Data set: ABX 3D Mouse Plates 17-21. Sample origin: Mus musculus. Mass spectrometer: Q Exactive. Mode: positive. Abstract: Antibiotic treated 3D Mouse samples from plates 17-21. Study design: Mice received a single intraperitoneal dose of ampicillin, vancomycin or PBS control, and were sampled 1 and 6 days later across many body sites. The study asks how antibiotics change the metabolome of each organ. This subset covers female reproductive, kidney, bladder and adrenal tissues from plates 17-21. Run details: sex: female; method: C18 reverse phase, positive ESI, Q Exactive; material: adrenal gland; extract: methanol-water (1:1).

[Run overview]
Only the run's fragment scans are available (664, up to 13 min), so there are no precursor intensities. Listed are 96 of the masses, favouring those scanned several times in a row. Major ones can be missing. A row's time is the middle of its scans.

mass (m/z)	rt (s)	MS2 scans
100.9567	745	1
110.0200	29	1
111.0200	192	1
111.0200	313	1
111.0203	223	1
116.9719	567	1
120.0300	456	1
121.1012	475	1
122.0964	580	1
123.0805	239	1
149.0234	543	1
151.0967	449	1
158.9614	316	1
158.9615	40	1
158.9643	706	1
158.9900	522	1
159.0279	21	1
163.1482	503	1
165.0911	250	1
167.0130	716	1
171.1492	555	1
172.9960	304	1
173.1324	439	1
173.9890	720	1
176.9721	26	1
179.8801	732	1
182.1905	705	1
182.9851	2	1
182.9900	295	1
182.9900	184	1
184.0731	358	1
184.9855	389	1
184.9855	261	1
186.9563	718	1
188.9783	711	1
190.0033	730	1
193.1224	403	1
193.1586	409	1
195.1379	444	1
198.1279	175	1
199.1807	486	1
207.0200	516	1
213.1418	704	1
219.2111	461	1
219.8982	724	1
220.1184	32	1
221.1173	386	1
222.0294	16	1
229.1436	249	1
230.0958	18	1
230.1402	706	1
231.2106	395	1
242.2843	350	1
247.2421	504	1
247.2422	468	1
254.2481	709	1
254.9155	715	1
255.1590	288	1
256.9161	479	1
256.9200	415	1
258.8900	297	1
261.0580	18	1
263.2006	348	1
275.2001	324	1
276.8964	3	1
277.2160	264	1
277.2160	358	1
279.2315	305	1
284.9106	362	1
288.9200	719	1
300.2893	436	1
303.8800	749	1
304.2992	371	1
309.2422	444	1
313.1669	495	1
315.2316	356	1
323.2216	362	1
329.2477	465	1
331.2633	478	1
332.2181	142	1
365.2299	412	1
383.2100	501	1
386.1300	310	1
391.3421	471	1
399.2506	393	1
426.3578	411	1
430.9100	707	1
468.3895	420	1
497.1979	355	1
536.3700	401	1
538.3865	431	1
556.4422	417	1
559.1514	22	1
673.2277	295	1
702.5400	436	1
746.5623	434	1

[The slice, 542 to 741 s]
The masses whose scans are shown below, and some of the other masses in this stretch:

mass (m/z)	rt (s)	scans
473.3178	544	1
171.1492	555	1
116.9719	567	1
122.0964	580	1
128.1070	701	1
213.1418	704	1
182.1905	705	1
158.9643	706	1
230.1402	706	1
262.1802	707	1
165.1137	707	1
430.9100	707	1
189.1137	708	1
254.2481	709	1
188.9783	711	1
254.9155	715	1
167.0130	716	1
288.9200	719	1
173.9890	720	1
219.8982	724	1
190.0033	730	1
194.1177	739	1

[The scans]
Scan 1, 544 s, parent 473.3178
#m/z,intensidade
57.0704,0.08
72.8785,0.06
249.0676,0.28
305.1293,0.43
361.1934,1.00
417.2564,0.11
Ion C29H46O3P+, likely [M+H]+ of C29H45O3P; structure open.
Structure candidates for C29H45O3P [M+H]+, most likely first: CC(C)(C)c1ccc(OP(C)(=O)Oc2ccc(C(C)(C)C)cc2C(C)(C)C)c(C(C)(C)C)c1: 0.25 | bis(2,4-ditert-butylphenyl) methyl phosphite, COP(Oc1ccc(C(C)(C)C)cc1C(C)(C)C)Oc1ccc(C(C)(C)C)cc1C(C)(C)C: 0.14 | Cc1cc(C(C)(C)C)c(OP(O)Oc2ccc(C(C)(C)C)cc2C(C)(C)C)c(C(C)(C)C)c1: 0.11 | something else: 0.50
Annotated peaks: 57.0704 = C4H9+ | 249.0676 = C13H14O3P+ | 305.1293 = C17H22O3P+ | 361.1934 = C21H30O3P+ | 417.2564 = C25H38O3P+

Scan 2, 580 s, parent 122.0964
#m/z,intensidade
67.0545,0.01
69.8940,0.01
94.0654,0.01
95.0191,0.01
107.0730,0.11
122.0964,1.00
Ion C8H12N+, likely [M+H]+ of C8H11N; structure open.
Structure candidates for C8H11N [M+H]+, most likely first: N,N-Dimethylaniline, CN(C)c1ccccc1: 0.38 | 2-ethylidene-5-methyl-1H-pyridine, CC=C1C=CC(C)=CN1: 0.10 | 2,4,6-Trimethylpyridine, Cc1cc(C)nc(C)c1: 0.10 | something else: 0.42
Annotated peaks: 67.0545 = C5H7+ | 94.0654 = C6H8N+ | 107.0730 = C7H9N+• | 122.0964 = precursor

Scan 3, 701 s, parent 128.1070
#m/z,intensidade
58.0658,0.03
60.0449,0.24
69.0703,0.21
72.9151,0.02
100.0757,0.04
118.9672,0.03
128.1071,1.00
Ion formula C7H14NO+; adduct and structure open.
Structure candidates for C7H13NO [M+H]+, most likely first: N-cyclopentylacetamide, CC(=O)NC1CCCC1: 0.17 | 2,4,4-trimethyl-5,6-dihydro-1,3-oxazine, CC1=NC(C)(C)CCO1: 0.04 | something else: 0.79
Annotated peaks: 58.0658 = C3H8N+ | 60.0449 = C2H6NO+ | 69.0703 = C5H9+ | 100.0757 = C5H10NO+ | 128.1071 = precursor

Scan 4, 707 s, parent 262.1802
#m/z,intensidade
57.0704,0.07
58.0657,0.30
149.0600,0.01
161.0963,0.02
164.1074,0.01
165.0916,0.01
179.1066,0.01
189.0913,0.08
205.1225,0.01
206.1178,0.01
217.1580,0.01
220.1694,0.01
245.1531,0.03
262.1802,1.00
Ion formula C16H24NO2+; adduct and structure open.
Annotated peaks: 57.0704 = C4H9+ | 58.0657 = C3H8N+ | 149.0600 = C9H9O2+ | 161.0963 = C11H13O+ | 164.1074 = C10H14NO+ | 189.0913 = C12H13O2+ | 205.1225 = C13H17O2+ | 206.1178 = C12H16NO2+ | 220.1694 = C14H22NO+ | 245.1531 = C16H21O2+ | 262.1802 = precursor

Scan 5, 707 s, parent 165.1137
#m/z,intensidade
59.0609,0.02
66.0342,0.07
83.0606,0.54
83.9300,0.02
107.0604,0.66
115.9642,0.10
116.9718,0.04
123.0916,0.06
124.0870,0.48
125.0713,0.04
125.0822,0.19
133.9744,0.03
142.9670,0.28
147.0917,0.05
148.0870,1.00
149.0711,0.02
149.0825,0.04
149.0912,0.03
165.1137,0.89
Ion formula C8H13N4+; adduct and structure open.
Annotated peaks: 66.0342 = C4H4N+ | 83.0606 = C4H7N2+ | 107.0604 = C6H7N2+ | 123.0916 = C7H11N2+ | 124.0870 = C6H10N3+ | 125.0822 = C5H9N4+ | 148.0870 = C8H10N3+ | 149.0825 = C7H9N4+ | 165.1137 = precursor

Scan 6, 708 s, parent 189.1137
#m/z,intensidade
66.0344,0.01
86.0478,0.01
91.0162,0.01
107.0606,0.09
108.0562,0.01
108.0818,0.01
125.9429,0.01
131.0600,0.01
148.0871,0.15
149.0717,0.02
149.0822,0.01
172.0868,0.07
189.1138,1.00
Ion formula C10H13N4+; adduct and structure open.
Annotated peaks: 66.0344 = C4H4N+ | 107.0606 = C6H7N2+ | 108.0562 = C5H6N3+ | 108.0818 = C7H10N+ | 131.0600 = C8H7N2+ | 148.0871 = C8H10N3+ | 149.0822 = C7H9N4+ | 172.0868 = C10H10N3+ | 189.1138 = precursor

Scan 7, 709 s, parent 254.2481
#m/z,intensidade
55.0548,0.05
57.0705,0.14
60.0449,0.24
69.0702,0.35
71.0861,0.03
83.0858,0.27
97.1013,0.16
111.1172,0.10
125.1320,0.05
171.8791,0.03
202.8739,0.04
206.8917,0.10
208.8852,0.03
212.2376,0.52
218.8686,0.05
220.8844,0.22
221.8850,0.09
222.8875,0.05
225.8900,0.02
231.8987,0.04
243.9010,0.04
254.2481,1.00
Ion formula C16H32NO+; adduct and structure open.
Structure candidates, most likely first: N-[(Z)-tetradec-9-enyl]acetamide, CCCCC=CCCCCCCCCNC(C)=O as [M+H]+: 0.19 | N-(3-hydroxytetradecan-2-yl)acetamide, CCCCCCCCCCCC(O)C(C)NC(C)=O as [M+H-H2O]+: 0.04 | something else: 0.77
Annotated peaks: 55.0548 = C4H7+ | 57.0705 = C4H9+ | 60.0449 = C2H6NO+ | 69.0702 = C5H9+ | 71.0861 = C5H11+ | 83.0858 = C6H11+ | 97.1013 = C7H13+ | 111.1172 = C8H15+ | 125.1320 = C9H17+ | 212.2376 = C14H30N+ | 254.2481 = precursor

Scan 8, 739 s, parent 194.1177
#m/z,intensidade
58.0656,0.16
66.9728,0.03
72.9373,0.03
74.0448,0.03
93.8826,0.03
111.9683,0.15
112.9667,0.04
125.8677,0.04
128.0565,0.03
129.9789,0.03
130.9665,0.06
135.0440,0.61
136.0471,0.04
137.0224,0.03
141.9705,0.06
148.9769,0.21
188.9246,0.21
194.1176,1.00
Ion C11H16NO2+, likely [M+H]+ of C11H15NO2; structure open.
Structure candidates for C11H15NO2 [M+H]+, most likely first: 1,3-Benzodioxolylbutanamine, CCC(N)Cc1ccc2c(c1)OCO2: 0.07 | CNC(C)Cc1cccc(C(=O)O)c1 (in silico): 0.03 | something else: 0.90
Annotated peaks: 58.0656 = C3H8N+ | 135.0440 = C8H7O2+ | 194.1176 = precursor

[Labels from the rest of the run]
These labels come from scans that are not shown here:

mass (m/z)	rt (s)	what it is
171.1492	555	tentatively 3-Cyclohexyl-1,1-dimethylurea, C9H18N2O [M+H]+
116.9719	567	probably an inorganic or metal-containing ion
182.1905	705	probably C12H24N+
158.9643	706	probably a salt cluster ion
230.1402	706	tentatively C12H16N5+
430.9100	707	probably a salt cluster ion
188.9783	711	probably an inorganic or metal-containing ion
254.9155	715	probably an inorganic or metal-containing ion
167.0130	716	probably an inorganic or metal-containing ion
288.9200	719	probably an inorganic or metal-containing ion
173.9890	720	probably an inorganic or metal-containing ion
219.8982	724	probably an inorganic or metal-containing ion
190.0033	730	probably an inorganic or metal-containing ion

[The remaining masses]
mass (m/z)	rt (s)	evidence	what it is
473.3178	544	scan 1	probably C29H45O3P [M+H]+
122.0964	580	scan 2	probably C8H11N [M+H]+
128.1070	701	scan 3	C7H14NO+
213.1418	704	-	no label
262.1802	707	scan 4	C16H24NO2+
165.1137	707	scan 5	C8H13N4+
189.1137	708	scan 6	C10H13N4+
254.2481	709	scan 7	C16H32NO+
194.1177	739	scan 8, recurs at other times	probably C11H15NO2 [M+H]+ (perhaps background, or a peak's tail)